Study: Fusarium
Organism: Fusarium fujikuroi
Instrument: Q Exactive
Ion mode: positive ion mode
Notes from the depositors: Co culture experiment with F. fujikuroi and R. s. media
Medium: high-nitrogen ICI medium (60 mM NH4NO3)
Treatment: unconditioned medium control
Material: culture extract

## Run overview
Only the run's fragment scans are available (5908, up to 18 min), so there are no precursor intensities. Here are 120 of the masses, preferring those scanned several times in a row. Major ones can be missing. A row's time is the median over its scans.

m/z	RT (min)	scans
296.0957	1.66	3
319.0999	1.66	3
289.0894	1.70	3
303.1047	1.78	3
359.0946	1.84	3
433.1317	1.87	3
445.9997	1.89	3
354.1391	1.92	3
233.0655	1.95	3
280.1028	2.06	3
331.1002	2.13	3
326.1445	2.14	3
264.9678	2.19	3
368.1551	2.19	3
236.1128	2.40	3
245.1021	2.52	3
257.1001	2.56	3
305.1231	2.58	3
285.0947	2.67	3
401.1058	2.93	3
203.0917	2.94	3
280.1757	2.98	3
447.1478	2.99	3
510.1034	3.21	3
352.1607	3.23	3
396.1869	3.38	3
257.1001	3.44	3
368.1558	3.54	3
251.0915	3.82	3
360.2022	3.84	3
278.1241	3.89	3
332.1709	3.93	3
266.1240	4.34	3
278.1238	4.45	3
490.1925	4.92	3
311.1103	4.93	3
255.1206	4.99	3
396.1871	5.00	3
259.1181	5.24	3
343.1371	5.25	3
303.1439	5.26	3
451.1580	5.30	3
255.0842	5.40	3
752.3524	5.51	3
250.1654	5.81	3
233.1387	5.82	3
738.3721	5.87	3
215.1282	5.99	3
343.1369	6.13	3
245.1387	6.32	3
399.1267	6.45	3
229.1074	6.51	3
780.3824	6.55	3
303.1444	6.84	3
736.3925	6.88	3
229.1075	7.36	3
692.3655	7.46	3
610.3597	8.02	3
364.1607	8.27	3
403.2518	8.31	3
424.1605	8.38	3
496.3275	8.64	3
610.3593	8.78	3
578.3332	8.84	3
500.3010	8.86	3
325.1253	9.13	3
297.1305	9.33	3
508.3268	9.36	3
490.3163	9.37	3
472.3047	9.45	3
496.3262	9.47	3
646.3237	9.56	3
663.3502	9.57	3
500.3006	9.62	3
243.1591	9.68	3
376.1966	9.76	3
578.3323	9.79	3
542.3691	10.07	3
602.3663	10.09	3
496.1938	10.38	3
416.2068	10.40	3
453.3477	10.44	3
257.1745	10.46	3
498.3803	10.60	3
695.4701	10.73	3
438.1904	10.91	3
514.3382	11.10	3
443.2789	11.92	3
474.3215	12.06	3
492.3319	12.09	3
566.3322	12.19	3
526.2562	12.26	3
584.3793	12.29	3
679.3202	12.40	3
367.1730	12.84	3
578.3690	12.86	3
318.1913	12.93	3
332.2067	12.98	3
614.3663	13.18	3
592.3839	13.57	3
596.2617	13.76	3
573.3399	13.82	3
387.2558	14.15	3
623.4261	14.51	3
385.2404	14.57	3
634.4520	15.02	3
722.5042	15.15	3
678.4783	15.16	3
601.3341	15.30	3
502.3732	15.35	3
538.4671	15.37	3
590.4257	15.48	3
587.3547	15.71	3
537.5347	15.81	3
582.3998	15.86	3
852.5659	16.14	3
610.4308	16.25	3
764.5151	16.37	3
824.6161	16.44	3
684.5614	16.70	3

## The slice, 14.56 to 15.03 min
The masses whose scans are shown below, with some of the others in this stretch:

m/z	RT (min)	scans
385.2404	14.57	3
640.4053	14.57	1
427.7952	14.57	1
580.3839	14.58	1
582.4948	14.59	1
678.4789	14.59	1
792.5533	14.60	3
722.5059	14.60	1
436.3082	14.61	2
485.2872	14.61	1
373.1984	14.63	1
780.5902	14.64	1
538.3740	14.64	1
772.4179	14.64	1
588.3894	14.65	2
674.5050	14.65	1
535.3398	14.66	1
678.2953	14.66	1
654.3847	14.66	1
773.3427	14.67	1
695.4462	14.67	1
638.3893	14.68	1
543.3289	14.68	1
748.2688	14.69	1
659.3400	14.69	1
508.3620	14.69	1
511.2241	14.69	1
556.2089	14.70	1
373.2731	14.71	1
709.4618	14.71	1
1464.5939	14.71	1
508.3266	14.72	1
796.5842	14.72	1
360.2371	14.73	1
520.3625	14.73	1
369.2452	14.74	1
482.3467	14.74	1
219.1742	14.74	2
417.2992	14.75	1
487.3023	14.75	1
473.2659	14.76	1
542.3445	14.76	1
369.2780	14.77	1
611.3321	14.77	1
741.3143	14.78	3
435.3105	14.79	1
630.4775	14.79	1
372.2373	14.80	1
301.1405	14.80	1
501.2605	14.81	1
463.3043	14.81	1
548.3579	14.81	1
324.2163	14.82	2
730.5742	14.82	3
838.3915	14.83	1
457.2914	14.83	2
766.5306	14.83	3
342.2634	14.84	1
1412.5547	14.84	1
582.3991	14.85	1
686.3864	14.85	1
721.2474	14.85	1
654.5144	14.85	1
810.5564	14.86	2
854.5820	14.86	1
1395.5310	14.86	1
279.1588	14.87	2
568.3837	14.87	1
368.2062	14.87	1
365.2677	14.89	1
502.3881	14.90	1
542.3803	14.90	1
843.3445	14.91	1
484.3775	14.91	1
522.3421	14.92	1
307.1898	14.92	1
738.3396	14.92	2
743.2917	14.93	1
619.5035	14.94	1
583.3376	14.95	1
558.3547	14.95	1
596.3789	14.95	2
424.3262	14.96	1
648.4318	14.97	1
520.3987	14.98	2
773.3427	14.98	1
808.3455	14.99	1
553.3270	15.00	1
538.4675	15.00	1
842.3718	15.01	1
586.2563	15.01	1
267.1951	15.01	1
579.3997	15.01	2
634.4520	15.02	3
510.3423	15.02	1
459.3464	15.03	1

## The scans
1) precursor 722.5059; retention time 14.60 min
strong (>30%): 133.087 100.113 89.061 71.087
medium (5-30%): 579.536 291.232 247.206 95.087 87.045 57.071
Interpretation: The ion is C37H72NO12+. Estimated probability 0.98.
Fragment ions:
- 57.071 C4H9+
- 71.087 C5H11+
- 87.045 C4H7O2+
- 89.061 C4H9O2+
- 95.087 C7H11+
- 133.087 C6H13O3+
- 247.206 C17H27O+
- 291.232 C19H31O2+

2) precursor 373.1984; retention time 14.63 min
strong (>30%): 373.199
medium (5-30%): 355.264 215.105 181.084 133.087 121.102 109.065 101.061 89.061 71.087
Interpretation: Likely formula C20H30O5 ([M+Na]+, ion C20H30NaO5+). Estimated probability 0.96.
Fragment ions:
- 71.087 C5H11+
- 101.061 C5H9O2+
- 109.065 C7H9O+
- 121.102 C9H13+
- 181.084 C8H14NaO3+ (C12H16O2 lost)
- 215.105 C12H16NaO2+ (C8H14O3 lost)
- 373.199 C20H30NaO5+ (precursor)

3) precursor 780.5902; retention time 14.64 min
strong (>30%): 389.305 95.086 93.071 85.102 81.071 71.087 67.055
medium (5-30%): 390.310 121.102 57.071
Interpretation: The ion is C45H83NO7P+. Estimated probability 0.96. Likely class: Glycerophospholipids.
Fragment ions:
- 57.071 C4H9+
- 67.055 C5H7+
- 71.087 C5H11+
- 81.071 C6H9+
- 85.102 C6H13+
- 93.071 C7H9+
- 95.086 C7H11+
- 121.102 C9H13+
- 389.305 C25H41O3+

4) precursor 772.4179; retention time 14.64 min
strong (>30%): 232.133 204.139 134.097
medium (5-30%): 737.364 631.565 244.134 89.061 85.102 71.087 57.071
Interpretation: Low-mass fragments fit 134.097 C9H12N+, 89.061 C4H9O2+, 85.102 C6H13+, 71.087 C5H11+, 57.071 C4H9+. Possible markers: 89.061 (polyethylene glycol unit).

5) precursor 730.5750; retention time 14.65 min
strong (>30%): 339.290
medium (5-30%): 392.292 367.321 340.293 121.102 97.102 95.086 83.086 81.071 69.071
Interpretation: The ion is C41H81NO7P+. Estimated probability 1.00. Likely class: Glycerophospholipids.
Fragment ions:
- 69.071 C5H9+
- 81.071 C6H9+
- 83.086 C6H11+
- 95.086 C7H11+
- 97.102 C7H13+
- 121.102 C9H13+
- 339.290 C21H39O3+
- 367.321 C23H43O3+
- 392.292 C20H43NO4P+

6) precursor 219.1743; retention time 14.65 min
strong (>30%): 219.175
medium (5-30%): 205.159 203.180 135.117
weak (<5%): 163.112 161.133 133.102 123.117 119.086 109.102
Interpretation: The ion is C15H23O+. Estimated probability 1.00.
Fragment ions:
- 109.102 C8H13+ (C7H10O lost)
- 119.086 C9H11+ (C6H12O lost)
- 123.117 C9H15+ (C6H8O lost)
- 133.102 C10H13+ (C5H10O lost)
- 135.117 C10H15+ (C5H8O lost)
- 161.133 C12H17+ (C3H6O lost)
- 163.112 C11H15O+ (C4H8 lost)
- 205.159 C14H21O+ (CH2 lost)
- 219.175 C15H23O+ (precursor)

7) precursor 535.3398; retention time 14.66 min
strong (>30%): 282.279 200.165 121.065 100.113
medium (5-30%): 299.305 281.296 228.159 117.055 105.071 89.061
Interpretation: Likely formula C29H46N2O7 ([M+H]+, ion C29H47N2O7+). Estimated probability 0.77.
Fragment ions:
- 100.113 C6H14N+
- 105.071 C8H9+
- 117.055 C5H9O3+
- 121.065 C8H9O+
- 200.165 C11H22NO2+
- 228.159 C12H22NO3+
- 281.296 C18H37N2+
- 282.279 C18H36NO+
- 299.305 C18H39N2O+

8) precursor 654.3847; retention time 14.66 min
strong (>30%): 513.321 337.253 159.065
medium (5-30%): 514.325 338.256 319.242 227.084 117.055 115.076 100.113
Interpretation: Low-mass fragments fit 117.055 C5H9O3+, 100.113 C6H14N+.

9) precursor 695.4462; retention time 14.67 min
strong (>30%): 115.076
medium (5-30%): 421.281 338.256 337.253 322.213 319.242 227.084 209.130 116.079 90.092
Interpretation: Low-mass fragments fit 90.092 C4H12NO+.

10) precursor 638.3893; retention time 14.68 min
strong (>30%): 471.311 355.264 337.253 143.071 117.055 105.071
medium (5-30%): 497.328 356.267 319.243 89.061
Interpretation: Ranked ion formulas (unconfirmed): C34H56NO10+, score 0.61. If C34H56NO10+: assigned product ions: 497.328 C31H45O5+, 471.311 C29H43O5+, 355.264 C24H35O2+, 337.253 C24H33O+, 319.243 C24H31+, 117.055 C5H9O3+, 105.071 C8H9+.

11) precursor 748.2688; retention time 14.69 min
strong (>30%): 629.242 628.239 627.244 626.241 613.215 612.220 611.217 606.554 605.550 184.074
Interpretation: Unassigned.

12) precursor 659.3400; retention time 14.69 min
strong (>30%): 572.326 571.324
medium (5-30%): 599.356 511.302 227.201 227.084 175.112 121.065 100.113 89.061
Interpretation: Low-mass fragments fit 100.113 C6H14N+, 89.061 C4H9O2+.

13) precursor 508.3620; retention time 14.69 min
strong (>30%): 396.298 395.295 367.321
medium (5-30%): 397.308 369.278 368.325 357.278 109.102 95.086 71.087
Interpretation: Low-mass fragments fit 109.102 C8H13+, 95.086 C7H11+, 71.087 C5H11+.

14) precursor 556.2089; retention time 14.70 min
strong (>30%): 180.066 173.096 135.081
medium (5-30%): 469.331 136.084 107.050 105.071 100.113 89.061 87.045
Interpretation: Low-mass fragments fit 107.050 C7H7O+, 105.071 C8H9+, 100.113 C6H14N+, 89.061 C4H9O2+, 87.045 C4H7O2+. Possible markers: 89.061 (polyethylene glycol unit).

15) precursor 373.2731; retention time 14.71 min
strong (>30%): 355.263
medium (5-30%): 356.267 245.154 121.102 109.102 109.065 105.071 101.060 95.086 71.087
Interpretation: The ion is C24H37O3+. Estimated probability 1.00.
Fragment ions:
- 71.087 C5H11+
- 95.086 C7H11+
- 101.060 C5H9O2+
- 105.071 C8H9+
- 109.065 C7H9O+
- 109.102 C8H13+
- 121.102 C9H13+
- 245.154 C16H21O2+ (C8H16O lost)
- 355.263 C24H35O2+ (H2O lost)

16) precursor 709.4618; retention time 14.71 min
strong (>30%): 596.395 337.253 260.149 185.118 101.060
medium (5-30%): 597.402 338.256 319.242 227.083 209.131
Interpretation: Low-mass fragments fit 101.060 C5H9O2+. Ranked ion formulas (unconfirmed): C38H65N2O10+, score 0.10.

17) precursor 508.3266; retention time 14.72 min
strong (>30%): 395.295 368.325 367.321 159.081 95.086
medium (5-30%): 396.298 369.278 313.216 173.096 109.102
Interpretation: Best ion formula, uncertain: C28H46NO7+. Estimated probability 0.59.
Fragment ions:
- 95.086 C7H11+
- 109.102 C8H13+
- 159.081 C11H11O+
- 173.096 C12H13O+
- 313.216 C21H29O2+ (C7H17NO5 lost)
- 367.321 C23H43O3+ (C5H3NO4 lost)
- 369.278 C25H37O2+ (C3H9NO5 lost)
- 395.295 C27H39O2+

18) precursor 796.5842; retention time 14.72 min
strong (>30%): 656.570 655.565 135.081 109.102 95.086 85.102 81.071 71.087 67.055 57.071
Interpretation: Fragments are those of a phosphatidylethanolamine. Mass fits PE 40:4, C45H82NO8P, as [M+H]+.
Fragment ions:
- 57.071 C4H9+
- 67.055 C5H7+
- 71.087 C5H11+
- 81.071 C6H9+
- 85.102 C6H13+
- 95.086 C7H11+
- 109.102 C8H13+
- 135.081 C9H11O+
- 655.565 C43H75O4+ (C2H8NO4P lost)

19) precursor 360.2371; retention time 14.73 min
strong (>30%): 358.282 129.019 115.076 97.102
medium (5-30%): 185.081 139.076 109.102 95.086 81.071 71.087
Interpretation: Best ion formula, uncertain: C18H34NO6+. This scan alone may not settle the call. Estimated probability 0.73.
Fragment ions:
- 71.087 C5H11+
- 81.071 C6H9+
- 95.086 C7H11+
- 97.102 C7H13+
- 109.102 C8H13+
- 115.076 C6H11O2+
- 129.019 C5H5O4+
- 139.076 C8H11O2+
- 185.081 C9H13O4+ (C9H21NO2 lost)

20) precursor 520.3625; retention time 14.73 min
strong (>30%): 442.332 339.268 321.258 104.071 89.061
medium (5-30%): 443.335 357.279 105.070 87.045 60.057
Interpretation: Likely formula C30H49NO6 ([M+H]+, ion C30H50NO6+). Estimated probability 0.85. Likely class: Steroids and steroid derivatives.
Fragment ions:
- 87.045 C4H7O2+
- 104.071 C4H10NO2+
- 105.070 C8H9+
- 339.268 C24H35O+ (C6H15NO5 lost)
- 357.279 C24H37O2+ (C6H13NO4 lost)
- 442.332 C28H44NO3+ (C2H6O3 lost)

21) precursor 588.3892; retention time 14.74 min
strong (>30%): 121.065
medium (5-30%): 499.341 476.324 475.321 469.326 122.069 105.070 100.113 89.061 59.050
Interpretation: Likely formula C34H50O7 ([M+NH4]+, ion C34H54NO7+). Estimated probability 0.71.
Ranked candidates for C34H50O7 [M+NH4]+:
- 0.08 COc1ccc(COC(=O)CCC(C)C2CCC3C4C(OC(C)=O)CC5CC(O)CCC5(C)C4CC(O)C23C)cc1 (in silico)
- 0.04 COc1ccc(COC(=O)CCC(C)C2CCC3C4C(O)CC5CC(OC(C)=O)CCC5(C)C4CC(O)C23C)cc1 (in silico)
- 0.88 something else
Fragment ions:
- 59.050 C3H7O+
- 105.070 C8H9+
- 121.065 C8H9O+
- 475.321 C32H43O3+
- 499.341 C31H47O5+ (C3H7NO2 lost)

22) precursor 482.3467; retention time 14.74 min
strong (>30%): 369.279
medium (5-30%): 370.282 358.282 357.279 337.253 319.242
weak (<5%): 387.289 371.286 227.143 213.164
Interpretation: [M+NH4]+ of C27H44O6; a weak lead is COC(=O)CCC(C)C1CCC2C3C(O)CC4CC(OC(C)=O)CCC4(C)C3CC(O)C12C or something close to it. Estimated probability 0.51. Likely class: Steroids and steroid derivatives.
Ranked candidates for C27H44O6 [M+NH4]+:
- 0.15 COC(=O)CCC(C)C1CCC2C3C(O)CC4CC(OC(C)=O)CCC4(C)C3CC(O)C12C
- 0.11 COC(=O)CCC(C)C1CCC2C3C(OC(C)=O)CC4CC(O)CCC4(C)C3CC(O)C12C
- 0.74 something else
Fragment ions:
- 227.143 C16H19O+
- 319.242 C24H31+
- 337.253 C24H33O+
- 357.279 C24H37O2+
- 369.279 C25H37O2+

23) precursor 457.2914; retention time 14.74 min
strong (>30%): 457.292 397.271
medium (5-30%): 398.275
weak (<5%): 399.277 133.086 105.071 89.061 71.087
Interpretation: Likely formula C26H42O5 ([M+Na]+, ion C26H42NaO5+). Estimated probability 0.96.
Fragment ions:
- 397.271 C24H38NaO3+ (C2H4O2 lost)
- 457.292 C26H42NaO5+ (precursor)

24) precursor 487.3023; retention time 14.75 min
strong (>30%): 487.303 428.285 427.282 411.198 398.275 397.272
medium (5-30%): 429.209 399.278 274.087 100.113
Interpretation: Elutes with scan 22, and together they fit one molecule, C27H44O6, as [M+NH4]+ there and [M+Na]+ here. So this ion is probably C27H44NaO6+.
Fragment ions:
- 397.272 C24H38NaO3+ (C3H6O3 lost)
- 427.282 C25H40NaO4+ (C2H4O2 lost)
- 487.303 C27H44NaO6+ (precursor)

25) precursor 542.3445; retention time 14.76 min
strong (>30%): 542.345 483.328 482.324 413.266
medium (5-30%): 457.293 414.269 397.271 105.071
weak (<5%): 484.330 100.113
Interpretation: Appears at about the same time as scan 20, and together they fit one molecule, C30H49NO6, as [M+H]+ there and [M+Na]+ here. That would make the ion C30H49NNaO6+.
Ranked candidates for C30H49NO6 [M+Na]+:
- 0.05 CCOC(=O)NCCC(C)C1CCC2C3C(OC(C)=O)CC4CC(OC(C)=O)CCC4(C)C3CCC12C
- 0.04 COC(=O)CCC(C)C1CCC2C3C(OC(C)=O)CC4CC(O)CCC4(C)C3C(NC(C)C)C(=O)C12C
- 0.03 CC(=O)OC1CCC2(C)C(C1)CC(O)C1C2CCC2(C)C(C(C)CCC(=O)NCCCC(=O)O)CCC12 (in silico)
- 0.88 something else
Fragment ions:
- 100.113 C6H14N+
- 105.071 C8H9+
- 397.271 C24H38NaO3+ (C6H11NO3 lost)
- 413.266 C24H38NaO4+ (C6H11NO2 lost)
- 457.293 C26H42NaO5+ (C4H7NO lost)
- 482.324 C28H45NNaO4+ (C2H4O2 lost)
- 542.345 C30H49NNaO6+ (precursor)

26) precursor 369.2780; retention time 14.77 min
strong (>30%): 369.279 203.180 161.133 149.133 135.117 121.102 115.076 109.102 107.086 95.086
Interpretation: Best ion formula, uncertain: C25H37O2+. Estimated probability 0.85.
Fragment ions:
- 95.086 C7H11+
- 107.086 C8H11+
- 109.102 C8H13+
- 115.076 C6H11O2+
- 121.102 C9H13+
- 135.117 C10H15+
- 149.133 C11H17+
- 161.133 C12H17+
- 203.180 C15H23+ (C10H14O2 lost)
- 369.279 C25H37O2+ (precursor)

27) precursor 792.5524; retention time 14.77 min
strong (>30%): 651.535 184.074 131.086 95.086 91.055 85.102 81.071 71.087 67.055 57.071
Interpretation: The ion is C45H79NO8P+. Estimated probability 0.99.
Fragment ions:
- 57.071 C4H9+
- 67.055 C5H7+
- 71.087 C5H11+
- 81.071 C6H9+
- 85.102 C6H13+
- 91.055 C7H7+
- 95.086 C7H11+
- 131.086 C10H11+
- 184.074 C5H15NO4P+

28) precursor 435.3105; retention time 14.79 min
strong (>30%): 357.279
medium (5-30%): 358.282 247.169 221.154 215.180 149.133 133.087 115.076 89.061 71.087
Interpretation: Comes out with scan 23, and the two masses fit one molecule, C26H42O5, as [M+Na]+ there and [M+H]+ here. [M+H]+ of C26H42O5; a weak lead is CC(=O)OC1CCC2(C)C(CCC3C2CC(O)C2(C)C(C(C)CCC(=O)O)CCC32)C1 or something close to it. Estimated probability 0.51. Likely class: Steroids and steroid derivatives.
Ranked candidates for C26H42O5 [M+H]+:
- 0.10 CC(=O)OC1CCC2(C)C(CCC3C2CC(O)C2(C)C(C(C)CCC(=O)O)CCC32)C1
- 0.05 CC(=O)OC1CC2CC(O)CCC2(C)C2CCC3(C)C(C(C)CCC(=O)O)CCC3C12
- 0.85 something else
Fragment ions:
- 71.087 C5H11+
- 115.076 C6H11O2+
- 149.133 C11H17+
- 215.180 C16H23+
- 221.154 C14H21O2+
- 247.169 C16H23O2+ (C10H20O3 lost)
- 357.279 C24H37O2+ (C2H6O3 lost)

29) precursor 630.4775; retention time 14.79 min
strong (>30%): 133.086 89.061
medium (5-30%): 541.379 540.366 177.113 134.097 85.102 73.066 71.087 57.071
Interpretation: The ion is C31H68NO11+. Estimated probability 1.00.
Fragment ions:
- 57.071 C4H9+
- 71.087 C5H11+
- 73.066 C4H9O+
- 85.102 C6H13+
- 89.061 C4H9O2+
- 133.086 C6H13O3+
- 177.113 C8H17O4+

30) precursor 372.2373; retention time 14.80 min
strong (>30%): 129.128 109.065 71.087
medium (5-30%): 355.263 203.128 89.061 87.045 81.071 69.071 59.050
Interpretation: Likely formula C19H30O6 ([M+NH4]+, ion C19H34NO6+). Estimated probability 0.86.
Fragment ions:
- 59.050 C3H7O+
- 69.071 C5H9+
- 71.087 C5H11+
- 81.071 C6H9+
- 87.045 C4H7O2+
- 89.061 C4H9O2+
- 109.065 C7H9O+
- 129.128 C8H17O+
- 203.128 C10H19O4+ (C9H15NO2 lost)

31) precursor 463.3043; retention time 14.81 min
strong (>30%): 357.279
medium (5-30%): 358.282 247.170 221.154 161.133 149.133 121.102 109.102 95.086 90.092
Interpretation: Best ion formula, uncertain: C27H43O6+. Estimated probability 0.65.
Fragment ions:
- 95.086 C7H11+
- 109.102 C8H13+
- 121.102 C9H13+
- 149.133 C11H17+
- 161.133 C12H17+
- 221.154 C14H21O2+
- 247.170 C16H23O2+
- 357.279 C24H37O2+ (C3H6O4 lost)

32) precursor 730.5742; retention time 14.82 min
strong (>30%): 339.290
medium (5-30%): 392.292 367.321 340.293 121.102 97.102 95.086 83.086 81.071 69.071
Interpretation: The ion is C41H81NO7P+. Estimated probability 1.00. Likely class: Glycerophospholipids.
Fragment ions:
- 69.071 C5H9+
- 81.071 C6H9+
- 83.086 C6H11+
- 95.086 C7H11+
- 97.102 C7H13+
- 121.102 C9H13+
- 339.290 C21H39O3+
- 367.321 C23H43O3+
- 392.292 C20H43NO4P+

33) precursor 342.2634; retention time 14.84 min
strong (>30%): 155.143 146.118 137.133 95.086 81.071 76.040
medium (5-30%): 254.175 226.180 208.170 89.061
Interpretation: The ion is C19H36NO4+. Estimated probability 0.99.
Fragment ions:
- 76.040 C2H6NO2+
- 81.071 C6H9+
- 95.086 C7H11+
- 137.133 C10H17+
- 146.118 C7H16NO2+ (C12H20O2 lost)
- 155.143 C10H19O+ (C9H17NO3 lost)
- 208.170 C13H22NO+ (C6H14O3 lost)
- 226.180 C13H24NO2+ (C6H12O2 lost)
- 254.175 C14H24NO3+ (C5H12O lost)

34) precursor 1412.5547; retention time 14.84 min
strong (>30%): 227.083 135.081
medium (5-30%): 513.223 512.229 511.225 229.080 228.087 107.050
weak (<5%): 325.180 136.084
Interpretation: Low-mass fragments fit 135.081 C9H11O+, 107.050 C7H7O+.

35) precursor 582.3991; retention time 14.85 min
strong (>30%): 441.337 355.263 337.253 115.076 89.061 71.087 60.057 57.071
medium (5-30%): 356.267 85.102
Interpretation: Low-mass fragments fit 89.061 C4H9O2+, 85.102 C6H13+, 71.087 C5H11+. Possible markers: 89.061 (polyethylene glycol unit).

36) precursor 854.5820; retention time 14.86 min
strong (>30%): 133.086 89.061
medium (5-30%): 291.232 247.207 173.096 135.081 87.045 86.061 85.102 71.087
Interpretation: The ion is C43H84NO15+. Estimated probability 0.93.
Fragment ions:
- 71.087 C5H11+
- 85.102 C6H13+
- 87.045 C4H7O2+
- 89.061 C4H9O2+
- 133.086 C6H13O3+
- 135.081 C9H11O+
- 173.096 C12H13O+
- 247.207 C17H27O+
- 291.232 C19H31O2+

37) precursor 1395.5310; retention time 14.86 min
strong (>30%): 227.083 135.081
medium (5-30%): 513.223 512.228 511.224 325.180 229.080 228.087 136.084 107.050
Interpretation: Low-mass fragments fit 135.081 C9H11O+, 107.050 C7H7O+.

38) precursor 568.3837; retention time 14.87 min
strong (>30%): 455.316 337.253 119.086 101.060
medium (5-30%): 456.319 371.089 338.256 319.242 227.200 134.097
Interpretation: Best ion formula, uncertain: C31H54NO8+. Estimated probability 0.65.
Fragment ions:
- 101.060 C5H9O2+
- 119.086 C9H11+
- 227.200 C14H27O2+
- 455.316 C29H43O4+

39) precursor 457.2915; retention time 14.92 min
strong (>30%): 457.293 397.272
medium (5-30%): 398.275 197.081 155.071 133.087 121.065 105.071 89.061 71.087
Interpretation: Comes out with scan 28, and together they fit one molecule, C26H42O5, as [M+H]+ there and [M+Na]+ here. The ion is then C26H42NaO5+.
Fragment ions:
- 71.087 C5H11+
- 105.071 C8H9+
- 121.065 C8H9O+
- 155.071 C8H11O3+
- 197.081 C10H13O4+
- 397.272 C24H38NaO3+ (C2H4O2 lost)
- 457.293 C26H42NaO5+ (precursor)

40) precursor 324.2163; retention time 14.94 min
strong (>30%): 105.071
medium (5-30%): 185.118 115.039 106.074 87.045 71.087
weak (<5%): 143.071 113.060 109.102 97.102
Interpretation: Likely formula C18H26O4 ([M+NH4]+, ion C18H30NO4+). Estimated probability 0.98.
Fragment ions:
- 71.087 C5H11+
- 87.045 C4H7O2+
- 105.071 C8H9+
- 113.060 C6H9O2+
- 115.039 C5H7O3+
- 185.118 C10H17O3+ (C8H13NO lost)

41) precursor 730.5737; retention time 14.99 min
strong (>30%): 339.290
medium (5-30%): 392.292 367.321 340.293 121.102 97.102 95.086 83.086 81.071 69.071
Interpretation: The ion is C41H81NO7P+. Estimated probability 1.00. Likely class: Glycerophospholipids.
Fragment ions:
- 69.071 C5H9+
- 81.071 C6H9+
- 83.086 C6H11+
- 95.086 C7H11+
- 97.102 C7H13+
- 121.102 C9H13+
- 339.290 C21H39O3+
- 367.321 C23H43O3+
- 392.292 C20H43NO4P+

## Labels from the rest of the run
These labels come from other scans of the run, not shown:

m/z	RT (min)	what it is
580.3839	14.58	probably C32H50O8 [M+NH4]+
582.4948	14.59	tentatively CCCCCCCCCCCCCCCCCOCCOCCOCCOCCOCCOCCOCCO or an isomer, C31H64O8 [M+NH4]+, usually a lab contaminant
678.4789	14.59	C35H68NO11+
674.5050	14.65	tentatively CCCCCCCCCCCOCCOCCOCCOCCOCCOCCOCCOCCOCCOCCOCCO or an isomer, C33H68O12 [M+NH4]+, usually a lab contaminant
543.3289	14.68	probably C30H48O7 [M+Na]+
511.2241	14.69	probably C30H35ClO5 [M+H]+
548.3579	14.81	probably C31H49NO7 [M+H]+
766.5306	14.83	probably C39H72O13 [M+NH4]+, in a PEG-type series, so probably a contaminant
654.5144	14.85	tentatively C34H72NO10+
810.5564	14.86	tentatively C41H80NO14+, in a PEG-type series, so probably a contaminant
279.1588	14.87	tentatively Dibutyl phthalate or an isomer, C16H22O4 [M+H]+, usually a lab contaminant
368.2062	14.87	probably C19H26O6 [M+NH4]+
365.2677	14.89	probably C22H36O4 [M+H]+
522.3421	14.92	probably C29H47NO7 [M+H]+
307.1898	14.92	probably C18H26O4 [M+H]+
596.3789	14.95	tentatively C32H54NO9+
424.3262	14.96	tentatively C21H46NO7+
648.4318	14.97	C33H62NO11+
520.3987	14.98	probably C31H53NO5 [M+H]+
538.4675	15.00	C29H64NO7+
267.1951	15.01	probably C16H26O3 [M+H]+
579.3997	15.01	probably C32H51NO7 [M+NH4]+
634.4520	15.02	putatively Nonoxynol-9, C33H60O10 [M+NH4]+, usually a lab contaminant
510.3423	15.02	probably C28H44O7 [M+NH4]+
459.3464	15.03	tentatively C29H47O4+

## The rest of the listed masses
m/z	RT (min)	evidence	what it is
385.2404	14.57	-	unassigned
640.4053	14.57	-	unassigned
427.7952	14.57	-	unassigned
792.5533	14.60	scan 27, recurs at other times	C45H79NO8P+ (perhaps background, or a peak's tail)
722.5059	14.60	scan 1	C37H72NO12+, in a PEG-type series, so probably a contaminant
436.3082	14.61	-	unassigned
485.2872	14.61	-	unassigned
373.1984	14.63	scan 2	probably C20H30O5 [M+Na]+
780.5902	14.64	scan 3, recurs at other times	C45H83NO7P+ (perhaps background, or a peak's tail)
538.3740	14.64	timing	probably [M+NH4]+ of the molecule that gives 543.3289 (C30H48O7)
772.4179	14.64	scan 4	unassigned
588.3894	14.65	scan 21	probably C34H50O7 [M+NH4]+
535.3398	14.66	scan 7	probably C29H46N2O7 [M+H]+
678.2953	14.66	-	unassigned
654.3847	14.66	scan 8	unassigned
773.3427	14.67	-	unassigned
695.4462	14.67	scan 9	unassigned
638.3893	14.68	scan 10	unassigned
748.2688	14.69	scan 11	unassigned
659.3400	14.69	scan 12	unassigned
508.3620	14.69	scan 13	unassigned
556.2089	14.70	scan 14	unassigned
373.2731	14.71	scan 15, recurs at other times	C24H37O3+ (perhaps background, or a peak's tail)
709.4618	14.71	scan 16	unassigned
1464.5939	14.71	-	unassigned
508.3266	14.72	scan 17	tentatively C28H46NO7+
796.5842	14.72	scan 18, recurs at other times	PE 40:4, C45H82NO8P [M+H]+ (perhaps background, or a peak's tail)
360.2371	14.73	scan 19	tentatively C18H34NO6+
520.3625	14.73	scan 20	probably C30H49NO6 [M+H]+
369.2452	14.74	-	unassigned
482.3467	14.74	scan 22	tentatively COC(=O)CCC(C)C1CCC2C3C(O)CC4CC(OC(C)=O)CCC4(C)C3CC(O)C12C or an isomer, C27H44O6 [M+NH4]+
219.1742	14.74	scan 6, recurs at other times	C15H23O+ (perhaps background, or a peak's tail)
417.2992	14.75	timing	probably [M+H-H2O]+ of the molecule that gives 435.3105 (C26H42O5)
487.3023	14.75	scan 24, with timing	probably [M+Na]+ of the molecule that gives 482.3467 (C27H44O6)
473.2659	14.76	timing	probably [M+K]+ of the molecule that gives 435.3105 (C26H42O5)
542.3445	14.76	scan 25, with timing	probably [M+Na]+ of the molecule that gives 520.3625 (C30H49NO6)
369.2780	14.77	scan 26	tentatively C25H37O2+
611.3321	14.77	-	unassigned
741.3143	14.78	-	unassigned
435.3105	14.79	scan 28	tentatively CC(=O)OC1CCC2(C)C(CCC3C2CC(O)C2(C)C(C(C)CCC(=O)O)CCC32)C1 or an isomer, C26H42O5 [M+H]+
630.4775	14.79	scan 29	C31H68NO11+
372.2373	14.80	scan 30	probably C19H30O6 [M+NH4]+
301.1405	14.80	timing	probably [M+Na]+ of the molecule that gives 279.1588 (tentatively Dibutyl phthalate or an isomer), usually a lab contaminant
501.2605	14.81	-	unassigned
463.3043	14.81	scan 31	tentatively C27H43O6+
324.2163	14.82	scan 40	probably C18H26O4 [M+NH4]+
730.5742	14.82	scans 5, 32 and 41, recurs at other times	C41H81NO7P+ (perhaps background, or a peak's tail)
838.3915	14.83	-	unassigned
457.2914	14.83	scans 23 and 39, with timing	probably [M+Na]+ of the molecule that gives 435.3105 (C26H42O5)
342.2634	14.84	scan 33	C19H36NO4+
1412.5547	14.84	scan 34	unassigned
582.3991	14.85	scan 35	unassigned
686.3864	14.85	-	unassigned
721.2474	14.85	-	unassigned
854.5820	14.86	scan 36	C43H84NO15+
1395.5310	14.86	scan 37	unassigned
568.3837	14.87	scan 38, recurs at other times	tentatively C31H54NO8+ (perhaps background, or a peak's tail)
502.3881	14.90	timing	probably [M+H-H2O]+ of the molecule that gives 520.3987 (C31H53NO5)
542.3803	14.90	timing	probably [M+Na]+ of the molecule that gives 520.3987 (C31H53NO5)
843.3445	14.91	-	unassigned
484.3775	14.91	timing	probably [M+H-2H2O]+ of the molecule that gives 520.3987 (C31H53NO5)
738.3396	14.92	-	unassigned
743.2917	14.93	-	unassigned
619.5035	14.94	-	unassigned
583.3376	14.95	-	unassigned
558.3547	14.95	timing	probably [M+K]+ of the molecule that gives 520.3987 (C31H53NO5)
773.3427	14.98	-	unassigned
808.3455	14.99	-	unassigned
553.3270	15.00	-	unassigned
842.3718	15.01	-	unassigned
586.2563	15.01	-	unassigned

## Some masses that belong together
- At 14.68 min, 2 masses probably come from one molecule, C30H48O7: 543.3289 [M+Na]+ and 538.3740 [M+NH4]+.
- At 14.73 min, 2 masses probably come from one molecule, C30H49NO6: 520.3625 [M+H]+ and 542.3445 [M+Na]+.
- At 14.74 min, 2 masses probably come from one molecule, tentatively COC(=O)CCC(C)C1CCC2C3C(O)CC4CC(OC(C)=O)CCC4(C)C3CC(O)C12C or an isomer (C27H44O6): 482.3467 [M+NH4]+ and 487.3023 [M+Na]+.
- At 14.79 min, 4 masses probably come from one molecule, tentatively CC(=O)OC1CCC2(C)C(CCC3C2CC(O)C2(C)C(C(C)CCC(=O)O)CCC32)C1 or an isomer (C26H42O5): 435.3105 [M+H]+, 457.2914 [M+Na]+, 473.2659 [M+K]+ and 417.2992 [M+H-H2O]+.
- At 14.87 min, 2 masses probably come from one molecule, tentatively Dibutyl phthalate or an isomer (C16H22O4), usually a lab contaminant: 279.1588 [M+H]+ and 301.1405 [M+Na]+.
- At 14.98 min, 5 masses probably come from one molecule, C31H53NO5: 520.3987 [M+H]+, 542.3803 [M+Na]+, 558.3547 [M+K]+, 502.3881 [M+H-H2O]+ and 484.3775 [M+H-2H2O]+.